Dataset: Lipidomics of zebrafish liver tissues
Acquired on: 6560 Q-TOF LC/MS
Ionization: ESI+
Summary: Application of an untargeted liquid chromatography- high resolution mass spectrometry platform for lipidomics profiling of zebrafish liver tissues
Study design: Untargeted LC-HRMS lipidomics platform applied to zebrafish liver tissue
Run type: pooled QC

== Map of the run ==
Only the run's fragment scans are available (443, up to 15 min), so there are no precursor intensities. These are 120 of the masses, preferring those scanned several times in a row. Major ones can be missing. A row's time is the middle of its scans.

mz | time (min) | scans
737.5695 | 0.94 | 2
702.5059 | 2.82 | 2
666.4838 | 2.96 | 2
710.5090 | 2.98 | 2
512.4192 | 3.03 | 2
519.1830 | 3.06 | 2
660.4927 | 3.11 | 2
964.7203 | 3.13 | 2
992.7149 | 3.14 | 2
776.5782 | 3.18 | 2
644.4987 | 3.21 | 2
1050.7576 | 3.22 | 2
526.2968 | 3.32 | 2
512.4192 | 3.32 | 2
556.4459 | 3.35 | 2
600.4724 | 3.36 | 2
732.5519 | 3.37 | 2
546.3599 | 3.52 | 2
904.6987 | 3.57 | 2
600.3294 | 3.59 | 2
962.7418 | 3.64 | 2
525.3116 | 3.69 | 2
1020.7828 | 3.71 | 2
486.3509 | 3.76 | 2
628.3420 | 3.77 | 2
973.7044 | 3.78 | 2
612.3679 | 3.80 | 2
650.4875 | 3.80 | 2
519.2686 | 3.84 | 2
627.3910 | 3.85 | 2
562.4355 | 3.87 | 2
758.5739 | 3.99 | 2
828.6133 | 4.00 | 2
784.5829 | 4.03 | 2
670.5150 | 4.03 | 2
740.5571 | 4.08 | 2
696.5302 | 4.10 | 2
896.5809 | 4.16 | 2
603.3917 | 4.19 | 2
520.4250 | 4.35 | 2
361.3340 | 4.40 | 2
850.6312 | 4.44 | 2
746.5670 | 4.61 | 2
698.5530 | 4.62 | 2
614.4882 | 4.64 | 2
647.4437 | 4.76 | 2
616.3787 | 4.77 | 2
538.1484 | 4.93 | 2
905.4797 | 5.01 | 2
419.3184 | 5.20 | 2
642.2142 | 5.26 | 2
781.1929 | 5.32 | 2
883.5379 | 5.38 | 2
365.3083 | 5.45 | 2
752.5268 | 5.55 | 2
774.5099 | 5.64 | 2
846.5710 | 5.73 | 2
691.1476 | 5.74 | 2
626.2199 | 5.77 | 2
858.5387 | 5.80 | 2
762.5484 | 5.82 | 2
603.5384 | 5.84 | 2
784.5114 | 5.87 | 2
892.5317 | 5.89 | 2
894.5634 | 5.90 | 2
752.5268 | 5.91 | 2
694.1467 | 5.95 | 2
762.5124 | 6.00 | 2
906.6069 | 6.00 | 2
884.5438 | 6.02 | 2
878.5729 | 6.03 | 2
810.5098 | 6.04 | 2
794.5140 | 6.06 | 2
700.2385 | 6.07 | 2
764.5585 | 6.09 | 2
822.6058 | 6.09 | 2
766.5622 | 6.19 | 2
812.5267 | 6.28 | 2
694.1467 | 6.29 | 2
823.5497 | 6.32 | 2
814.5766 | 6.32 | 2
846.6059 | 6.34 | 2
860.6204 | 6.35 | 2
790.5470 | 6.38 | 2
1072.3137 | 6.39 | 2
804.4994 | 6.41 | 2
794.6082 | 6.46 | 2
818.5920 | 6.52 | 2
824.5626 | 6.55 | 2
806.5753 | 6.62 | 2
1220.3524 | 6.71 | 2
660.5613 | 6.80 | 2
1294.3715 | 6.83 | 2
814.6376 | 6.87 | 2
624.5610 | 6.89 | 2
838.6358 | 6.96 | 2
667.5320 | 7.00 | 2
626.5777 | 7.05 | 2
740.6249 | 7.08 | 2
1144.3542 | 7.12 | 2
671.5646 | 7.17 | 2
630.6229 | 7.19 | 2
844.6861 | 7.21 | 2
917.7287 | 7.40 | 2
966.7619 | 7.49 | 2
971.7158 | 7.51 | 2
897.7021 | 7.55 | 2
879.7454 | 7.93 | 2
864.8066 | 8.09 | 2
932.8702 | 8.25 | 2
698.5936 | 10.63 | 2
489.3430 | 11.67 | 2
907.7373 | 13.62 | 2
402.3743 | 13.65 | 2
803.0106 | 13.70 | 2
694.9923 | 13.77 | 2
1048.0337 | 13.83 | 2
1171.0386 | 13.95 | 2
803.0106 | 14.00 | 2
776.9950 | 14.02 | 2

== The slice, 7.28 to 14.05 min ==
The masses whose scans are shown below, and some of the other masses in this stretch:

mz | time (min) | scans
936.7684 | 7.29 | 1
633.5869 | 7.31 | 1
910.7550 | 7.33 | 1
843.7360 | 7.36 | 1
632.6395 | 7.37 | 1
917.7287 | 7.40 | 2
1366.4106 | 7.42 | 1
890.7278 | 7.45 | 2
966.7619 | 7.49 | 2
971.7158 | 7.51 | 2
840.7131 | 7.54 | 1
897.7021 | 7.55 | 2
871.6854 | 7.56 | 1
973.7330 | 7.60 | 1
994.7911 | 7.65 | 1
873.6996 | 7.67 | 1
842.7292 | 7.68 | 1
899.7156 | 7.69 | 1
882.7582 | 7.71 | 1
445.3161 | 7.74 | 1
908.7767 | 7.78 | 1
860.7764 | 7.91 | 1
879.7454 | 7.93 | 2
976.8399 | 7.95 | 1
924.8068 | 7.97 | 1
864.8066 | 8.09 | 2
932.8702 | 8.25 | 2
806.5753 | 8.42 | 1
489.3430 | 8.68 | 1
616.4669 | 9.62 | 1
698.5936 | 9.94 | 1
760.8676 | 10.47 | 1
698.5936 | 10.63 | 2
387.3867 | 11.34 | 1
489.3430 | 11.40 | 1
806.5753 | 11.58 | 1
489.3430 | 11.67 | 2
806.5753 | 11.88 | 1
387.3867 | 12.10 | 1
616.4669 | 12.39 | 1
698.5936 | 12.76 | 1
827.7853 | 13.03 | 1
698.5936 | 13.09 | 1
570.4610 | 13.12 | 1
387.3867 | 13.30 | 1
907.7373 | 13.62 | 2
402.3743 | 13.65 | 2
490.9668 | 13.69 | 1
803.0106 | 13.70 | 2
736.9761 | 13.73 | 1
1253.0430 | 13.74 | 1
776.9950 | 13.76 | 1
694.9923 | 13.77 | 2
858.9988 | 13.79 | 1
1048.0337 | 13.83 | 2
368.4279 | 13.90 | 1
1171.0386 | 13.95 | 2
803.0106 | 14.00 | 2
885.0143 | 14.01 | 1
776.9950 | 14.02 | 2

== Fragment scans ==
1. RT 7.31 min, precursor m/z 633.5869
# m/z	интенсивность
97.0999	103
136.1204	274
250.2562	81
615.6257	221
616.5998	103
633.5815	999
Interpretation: Best ion formula, uncertain: C41H77O4+.

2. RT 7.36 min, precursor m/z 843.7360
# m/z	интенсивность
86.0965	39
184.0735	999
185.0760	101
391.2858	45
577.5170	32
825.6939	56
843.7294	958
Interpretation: SM 44:1;O2, C49H99N2O6P, [M+H]+; sphingomyelin by its class-specific fragments. Only the total of carbons and double bonds is known.
Assigned peaks: 184.0735 C5H15NO4P+; 843.7294 precursor

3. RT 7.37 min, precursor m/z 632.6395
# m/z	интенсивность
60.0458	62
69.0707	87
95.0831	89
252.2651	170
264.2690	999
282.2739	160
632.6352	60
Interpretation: ceramide; Cer 18:1;O2/24:0; C42H83NO3; [M+H-H2O]+.
Assigned peaks: 69.0707 C5H9+; 264.2690 C18H34N+; 632.6352 precursor

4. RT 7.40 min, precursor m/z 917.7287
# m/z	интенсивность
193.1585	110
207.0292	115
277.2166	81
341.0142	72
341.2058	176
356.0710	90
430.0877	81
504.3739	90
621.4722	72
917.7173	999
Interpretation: Best ion formula, uncertain: C57H98NaO7+. Another ion of the same compound would help confirm this.
Assigned peaks: 193.1585 C13H21O+; 207.0292 C10H7O5+; 277.2166 C18H29O2+; 917.7173 precursor

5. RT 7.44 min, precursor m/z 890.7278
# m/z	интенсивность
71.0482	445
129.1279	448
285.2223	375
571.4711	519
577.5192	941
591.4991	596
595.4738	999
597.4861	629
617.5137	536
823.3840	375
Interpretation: Best ion formula, uncertain: C57H96NO6+. Class: Glycerolipids.
Assigned peaks: 71.0482 C4H7O+; 129.1279 C8H17O+; 285.2223 C20H29O+; 571.4711 C37H63O4+; 577.5192 C37H69O4+; 591.4991 C37H67O5+; 595.4738 C39H63O4+; 597.4861 C39H65O4+; 617.5137 C39H69O5+

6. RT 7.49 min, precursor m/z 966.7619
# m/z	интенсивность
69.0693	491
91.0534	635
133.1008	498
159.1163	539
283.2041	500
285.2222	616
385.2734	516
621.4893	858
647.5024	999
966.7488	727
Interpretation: The ion is C63H100NO6+. Class: Glycerolipids.
Assigned peaks: 69.0693 C5H9+; 91.0534 C7H7+; 133.1008 C10H13+; 159.1163 C12H15+; 283.2041 C20H27O+; 285.2222 C20H29O+; 385.2734 C25H37O3+; 621.4893 C41H65O4+; 647.5024 C43H67O4+; 966.7488 precursor

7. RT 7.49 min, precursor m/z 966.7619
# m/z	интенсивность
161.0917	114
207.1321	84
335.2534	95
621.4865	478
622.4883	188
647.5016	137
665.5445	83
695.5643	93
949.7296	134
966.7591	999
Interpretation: Lipid: TG 60:13 (C63H96O6, [M+NH4]+).
Assigned peaks: 621.4865 C41H65O4+; 647.5016 C43H67O4+; 949.7296 C63H97O6+ loss of NH3; 966.7591 precursor

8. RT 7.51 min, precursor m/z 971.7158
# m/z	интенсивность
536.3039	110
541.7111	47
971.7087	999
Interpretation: Elutes with scan 7, and the two masses fit one molecule, C63H96O6, as [M+NH4]+ there and [M+Na]+ here. So this ion is probably C63H96NaO6+.

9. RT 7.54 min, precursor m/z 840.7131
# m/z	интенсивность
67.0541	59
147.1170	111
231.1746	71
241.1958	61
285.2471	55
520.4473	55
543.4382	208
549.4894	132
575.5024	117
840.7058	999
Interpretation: The ion is C53H94NO6+. Class: Glycerolipids.
Assigned peaks: 67.0541 C5H7+; 147.1170 C11H15+; 231.1746 C16H23O+; 241.1958 C18H25+; 543.4382 C35H59O4+; 575.5024 C37H67O4+; 840.7058 precursor

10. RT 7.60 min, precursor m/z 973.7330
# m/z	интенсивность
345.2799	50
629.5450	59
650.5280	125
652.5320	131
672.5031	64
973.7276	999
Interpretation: Best ion formula, uncertain: C63H98NaO6+.
Assigned peaks: 345.2799 C23H37O2+; 629.5450 C39H74NaO4+; 973.7276 precursor

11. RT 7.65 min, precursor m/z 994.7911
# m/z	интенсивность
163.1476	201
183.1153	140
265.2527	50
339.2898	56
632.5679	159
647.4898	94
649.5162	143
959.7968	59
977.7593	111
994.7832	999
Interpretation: The ion is C65H104NO6+. Class: Glycerolipids.
Assigned peaks: 163.1476 C12H19+; 265.2527 C18H33O+; 339.2898 C21H39O3+; 647.4898 C42H65NO4+•; 649.5162 C43H69O4+; 977.7593 C65H101O6+ loss of NH3; 994.7832 precursor

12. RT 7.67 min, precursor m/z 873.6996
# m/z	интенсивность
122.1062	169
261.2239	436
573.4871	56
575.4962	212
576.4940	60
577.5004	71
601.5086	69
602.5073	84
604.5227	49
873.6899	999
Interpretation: Best ion formula, uncertain: C55H94NaO6+.

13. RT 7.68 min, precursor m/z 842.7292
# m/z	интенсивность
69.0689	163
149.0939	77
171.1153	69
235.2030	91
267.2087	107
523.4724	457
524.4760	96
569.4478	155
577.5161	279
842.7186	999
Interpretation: Ion C53H96NO6+, likely [M+NH4]+ of C53H92O6; structure open. Class: Glycerolipids.
Assigned peaks: 69.0689 C5H9+; 267.2087 C20H27+; 523.4724 C33H63O4+; 577.5161 C37H69O4+; 842.7186 precursor

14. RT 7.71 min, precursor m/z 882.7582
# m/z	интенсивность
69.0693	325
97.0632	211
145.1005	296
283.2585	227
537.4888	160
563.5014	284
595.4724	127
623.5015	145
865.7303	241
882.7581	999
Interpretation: Best ion formula, uncertain: C56H100NO6+. Class: Glycerolipids.
Assigned peaks: 69.0693 C5H9+; 145.1005 C11H13+; 537.4888 C34H65O4+; 563.5014 C36H67O4+; 595.4724 C39H63O4+; 623.5015 C41H67O4+; 865.7303 C56H97O6+ loss of NH3; 882.7581 precursor

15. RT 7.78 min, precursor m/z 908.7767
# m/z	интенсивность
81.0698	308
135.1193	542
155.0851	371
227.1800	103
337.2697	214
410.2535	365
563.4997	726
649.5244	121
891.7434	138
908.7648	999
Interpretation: The ion is C58H102NO6+. Class: Glycerolipids.
Assigned peaks: 81.0698 C6H9+; 155.0851 C12H11+; 227.1800 C17H23+; 410.2535 C22H36NO6+; 563.4997 C36H67O4+; 649.5244 C39H71NO6+•; 891.7434 C58H99O6+ loss of NH3; 908.7648 precursor

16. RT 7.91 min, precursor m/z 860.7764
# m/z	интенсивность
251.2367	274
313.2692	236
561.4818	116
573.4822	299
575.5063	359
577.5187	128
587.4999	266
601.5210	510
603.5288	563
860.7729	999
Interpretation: Level 3: TG 51:3 | C54H98O6 | [M+NH4]+.
Assigned peaks: 251.2367 C17H31O+; 575.5063 C37H67O4+; 577.5187 C37H69O4+; 587.4999 C38H67O4+; 601.5210 C39H69O4+; 860.7729 precursor

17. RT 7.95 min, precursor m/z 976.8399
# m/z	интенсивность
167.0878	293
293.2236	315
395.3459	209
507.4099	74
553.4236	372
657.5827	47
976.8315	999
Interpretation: Best ion formula, uncertain: C63H110NO6+.

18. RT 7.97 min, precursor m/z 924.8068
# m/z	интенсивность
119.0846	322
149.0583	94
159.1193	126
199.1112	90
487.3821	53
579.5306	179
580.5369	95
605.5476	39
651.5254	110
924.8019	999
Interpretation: Best ion formula, uncertain: C59H106NO6+. Class: Glycerolipids.
Assigned peaks: 119.0846 C9H11+; 199.1112 C14H15O+; 487.3821 C34H49NO+•; 579.5306 C37H71O4+; 605.5476 C39H73O4+; 651.5254 C42H69NO4+•; 924.8019 precursor

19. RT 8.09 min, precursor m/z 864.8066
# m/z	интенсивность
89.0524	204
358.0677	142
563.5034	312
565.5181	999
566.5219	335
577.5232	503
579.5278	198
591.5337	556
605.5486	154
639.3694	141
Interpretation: Lipid: TG 51:1 (C54H102O6, [M+NH4]+).
Assigned peaks: 563.5034 C36H67O4+; 565.5181 C36H69O4+; 591.5337 C38H71O4+; 605.5486 C39H73O4+

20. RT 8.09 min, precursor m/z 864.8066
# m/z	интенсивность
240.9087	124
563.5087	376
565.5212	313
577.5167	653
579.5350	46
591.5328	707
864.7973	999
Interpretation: [M+NH4]+ of TG 51:1, C54H102O6 (rule-based lipid annotation).
Assigned peaks: 565.5212 C36H69O4+; 577.5167 C37H69O4+; 579.5350 C37H71O4+; 591.5328 C38H71O4+; 864.7973 precursor

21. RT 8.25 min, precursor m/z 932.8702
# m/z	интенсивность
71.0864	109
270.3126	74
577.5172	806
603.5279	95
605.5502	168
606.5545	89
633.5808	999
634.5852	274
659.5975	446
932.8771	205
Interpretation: [M+NH4]+ of TG 56:2, C59H110O6 (rule-based lipid annotation).
Assigned peaks: 71.0864 C5H11+; 577.5172 C37H69O4+; 605.5502 C39H73O4+; 633.5808 C41H77O4+; 659.5975 C43H79O4+

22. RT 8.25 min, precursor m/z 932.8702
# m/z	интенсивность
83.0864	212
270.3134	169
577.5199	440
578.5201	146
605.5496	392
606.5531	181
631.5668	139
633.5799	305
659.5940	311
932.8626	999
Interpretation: The ion is C59H114NO6+. Class: Glycerolipids.
Assigned peaks: 83.0864 C6H11+; 270.3134 C18H40N+; 577.5199 C37H69O4+; 605.5496 C39H73O4+; 631.5668 C41H75O4+; 633.5799 C41H77O4+; 659.5940 C43H79O4+; 932.8626 precursor

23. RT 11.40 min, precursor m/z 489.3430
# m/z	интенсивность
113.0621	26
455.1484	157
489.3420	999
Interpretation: The ion is C24H50NaO8+. Another ion of the same compound would help confirm this.

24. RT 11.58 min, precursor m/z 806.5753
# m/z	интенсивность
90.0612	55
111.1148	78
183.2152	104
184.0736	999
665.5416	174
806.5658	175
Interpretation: PC 38:6, C46H80NO8P, [M+H]+; phosphatidylcholine by its class-specific fragments.
Assigned peaks: 184.0736 C5H15NO4P+; 806.5658 precursor

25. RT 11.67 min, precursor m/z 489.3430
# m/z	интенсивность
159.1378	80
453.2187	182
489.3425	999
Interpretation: The ion is C24H50NaO8+. Another ion of the same compound would help confirm this.

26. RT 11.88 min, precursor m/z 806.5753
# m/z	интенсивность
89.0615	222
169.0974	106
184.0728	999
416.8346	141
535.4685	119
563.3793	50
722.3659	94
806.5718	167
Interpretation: PC 38:6, C46H80NO8P, [M+H]+; phosphatidylcholine by its class-specific fragments.
Assigned peaks: 184.0728 C5H15NO4P+; 535.4685 C34H63O4+; 806.5718 precursor

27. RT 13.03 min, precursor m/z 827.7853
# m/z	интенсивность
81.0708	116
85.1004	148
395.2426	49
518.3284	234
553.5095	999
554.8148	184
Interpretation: By mass alone: 85.1004 C6H13+, 81.0708 C6H9+. No formula scored well. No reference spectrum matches.

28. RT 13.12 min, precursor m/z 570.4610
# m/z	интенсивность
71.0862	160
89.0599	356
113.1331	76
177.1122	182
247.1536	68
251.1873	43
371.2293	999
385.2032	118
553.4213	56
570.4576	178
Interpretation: Ion C29H64NO9+, likely [M+NH4]+ of C29H60O9; structure open.
Assigned peaks: 71.0862 C5H11+; 89.0599 C4H9O2+; 113.1331 C8H17+; 177.1122 C8H17O4+; 247.1536 C12H23O5+; 371.2293 C16H35O9+; 570.4576 precursor
Candidates for C29H60O9 [M+NH4]+, with the chance of each: CCCCCCCCCCCC(C)OCCOCCOCCOCCOCCOCCOCCOCCO: 0.10; CCCCCCCCCCCCCOCCOCCOCCOCCOCCOCCOCCOCCO: 0.10; CC(C)CCCCCCCCCCOCCOCCOCCOCCOCCOCCOCCOCCO: 0.03; not listed: 0.77

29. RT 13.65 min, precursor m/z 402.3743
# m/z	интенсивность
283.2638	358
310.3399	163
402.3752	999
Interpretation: Best ion formula, uncertain: C27H48NO+. A better scan would help confirm this.

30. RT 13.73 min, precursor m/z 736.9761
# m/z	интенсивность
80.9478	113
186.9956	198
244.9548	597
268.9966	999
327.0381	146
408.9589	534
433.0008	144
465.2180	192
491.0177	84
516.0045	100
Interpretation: Likely salt cluster ion: C16H24O16ClNa10+. A better scan would help confirm this.

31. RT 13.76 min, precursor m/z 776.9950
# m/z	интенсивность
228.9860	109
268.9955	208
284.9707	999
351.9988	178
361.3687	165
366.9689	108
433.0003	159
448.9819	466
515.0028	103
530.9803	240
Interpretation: Likely salt cluster ion: C18H27O18Na9K+.

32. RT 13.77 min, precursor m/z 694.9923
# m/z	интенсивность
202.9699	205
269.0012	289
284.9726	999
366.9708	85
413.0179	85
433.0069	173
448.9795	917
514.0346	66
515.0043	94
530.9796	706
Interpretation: Likely salt cluster ion: C14H24O18PNa8+.

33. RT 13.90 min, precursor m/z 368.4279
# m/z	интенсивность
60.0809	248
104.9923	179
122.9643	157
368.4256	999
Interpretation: Ion C25H54N+, likely [M]+ of C25H54N; structure open.

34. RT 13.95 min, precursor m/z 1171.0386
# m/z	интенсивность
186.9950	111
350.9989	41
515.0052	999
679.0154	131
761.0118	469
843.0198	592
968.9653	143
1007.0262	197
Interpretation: Likely salt cluster ion: C28H42O28Na15+.

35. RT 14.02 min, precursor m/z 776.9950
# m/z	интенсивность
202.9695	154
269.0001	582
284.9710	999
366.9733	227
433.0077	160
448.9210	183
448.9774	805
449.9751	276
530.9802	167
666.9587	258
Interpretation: Likely salt cluster ion: C18H27O18Na9K+.

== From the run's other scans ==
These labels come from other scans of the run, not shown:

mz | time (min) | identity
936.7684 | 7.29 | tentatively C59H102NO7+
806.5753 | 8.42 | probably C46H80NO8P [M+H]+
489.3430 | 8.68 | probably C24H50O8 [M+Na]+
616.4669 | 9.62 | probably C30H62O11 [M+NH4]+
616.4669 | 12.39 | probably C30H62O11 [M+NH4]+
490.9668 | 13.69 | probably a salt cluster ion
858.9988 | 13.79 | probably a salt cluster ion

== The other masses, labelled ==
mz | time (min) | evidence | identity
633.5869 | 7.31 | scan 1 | tentatively C41H77O4+
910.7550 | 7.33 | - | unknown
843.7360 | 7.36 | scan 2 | SM 44:1;O2, C49H99N2O6P [M+H]+
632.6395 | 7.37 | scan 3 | Cer 18:1;O2/24:0, C42H83NO3 [M+H-H2O]+
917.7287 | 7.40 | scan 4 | tentatively C57H98NaO7+
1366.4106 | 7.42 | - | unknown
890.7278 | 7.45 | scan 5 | tentatively C57H96NO6+
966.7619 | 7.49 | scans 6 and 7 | TG 60:13, C63H96O6 [M+NH4]+
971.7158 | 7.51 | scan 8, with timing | probably [M+Na]+ of the molecule that gives 966.7619 (TG 60:13)
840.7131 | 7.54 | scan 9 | C53H94NO6+
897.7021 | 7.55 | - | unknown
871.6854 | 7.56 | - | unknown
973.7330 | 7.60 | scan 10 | tentatively C63H98NaO6+
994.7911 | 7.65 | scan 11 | C65H104NO6+
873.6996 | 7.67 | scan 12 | tentatively C55H94NaO6+
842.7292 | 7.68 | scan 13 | probably C53H92O6 [M+NH4]+
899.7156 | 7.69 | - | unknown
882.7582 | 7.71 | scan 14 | tentatively C56H100NO6+
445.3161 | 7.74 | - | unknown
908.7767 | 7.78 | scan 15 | C58H102NO6+
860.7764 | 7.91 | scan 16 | TG 51:3, C54H98O6 [M+NH4]+
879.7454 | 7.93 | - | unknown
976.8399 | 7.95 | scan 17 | tentatively C63H110NO6+
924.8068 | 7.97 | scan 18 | tentatively C59H106NO6+
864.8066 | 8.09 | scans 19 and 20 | TG 51:1, C54H102O6 [M+NH4]+
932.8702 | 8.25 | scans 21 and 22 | TG 56:2, C59H110O6 [M+NH4]+
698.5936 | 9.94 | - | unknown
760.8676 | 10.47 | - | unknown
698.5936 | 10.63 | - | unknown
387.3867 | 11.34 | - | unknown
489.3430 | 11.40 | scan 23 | probably C24H50NaO8+
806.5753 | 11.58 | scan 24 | PC 38:6, C46H80NO8P [M+H]+
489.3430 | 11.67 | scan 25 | probably C24H50NaO8+
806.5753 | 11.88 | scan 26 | PC 38:6, C46H80NO8P [M+H]+
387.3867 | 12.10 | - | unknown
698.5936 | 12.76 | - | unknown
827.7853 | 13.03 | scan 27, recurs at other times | unknown (perhaps background, or a peak's tail)
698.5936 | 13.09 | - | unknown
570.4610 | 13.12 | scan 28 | probably C29H60O9 [M+NH4]+
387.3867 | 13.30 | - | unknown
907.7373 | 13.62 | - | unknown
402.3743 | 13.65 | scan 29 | tentatively C27H48NO+
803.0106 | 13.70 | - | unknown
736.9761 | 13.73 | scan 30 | probably a salt cluster ion
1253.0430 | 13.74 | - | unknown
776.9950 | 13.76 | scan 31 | probably a salt cluster ion
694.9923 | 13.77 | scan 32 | probably a salt cluster ion
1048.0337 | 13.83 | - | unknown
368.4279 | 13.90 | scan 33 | probably C25H54N [M]+
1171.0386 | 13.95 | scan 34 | probably a salt cluster ion
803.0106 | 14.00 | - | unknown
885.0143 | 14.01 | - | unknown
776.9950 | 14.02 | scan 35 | probably a salt cluster ion

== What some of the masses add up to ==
- At 7.49 min, 2 masses probably come from one molecule, TG 60:13 (C63H96O6): 966.7619 [M+NH4]+ and 971.7158 [M+Na]+.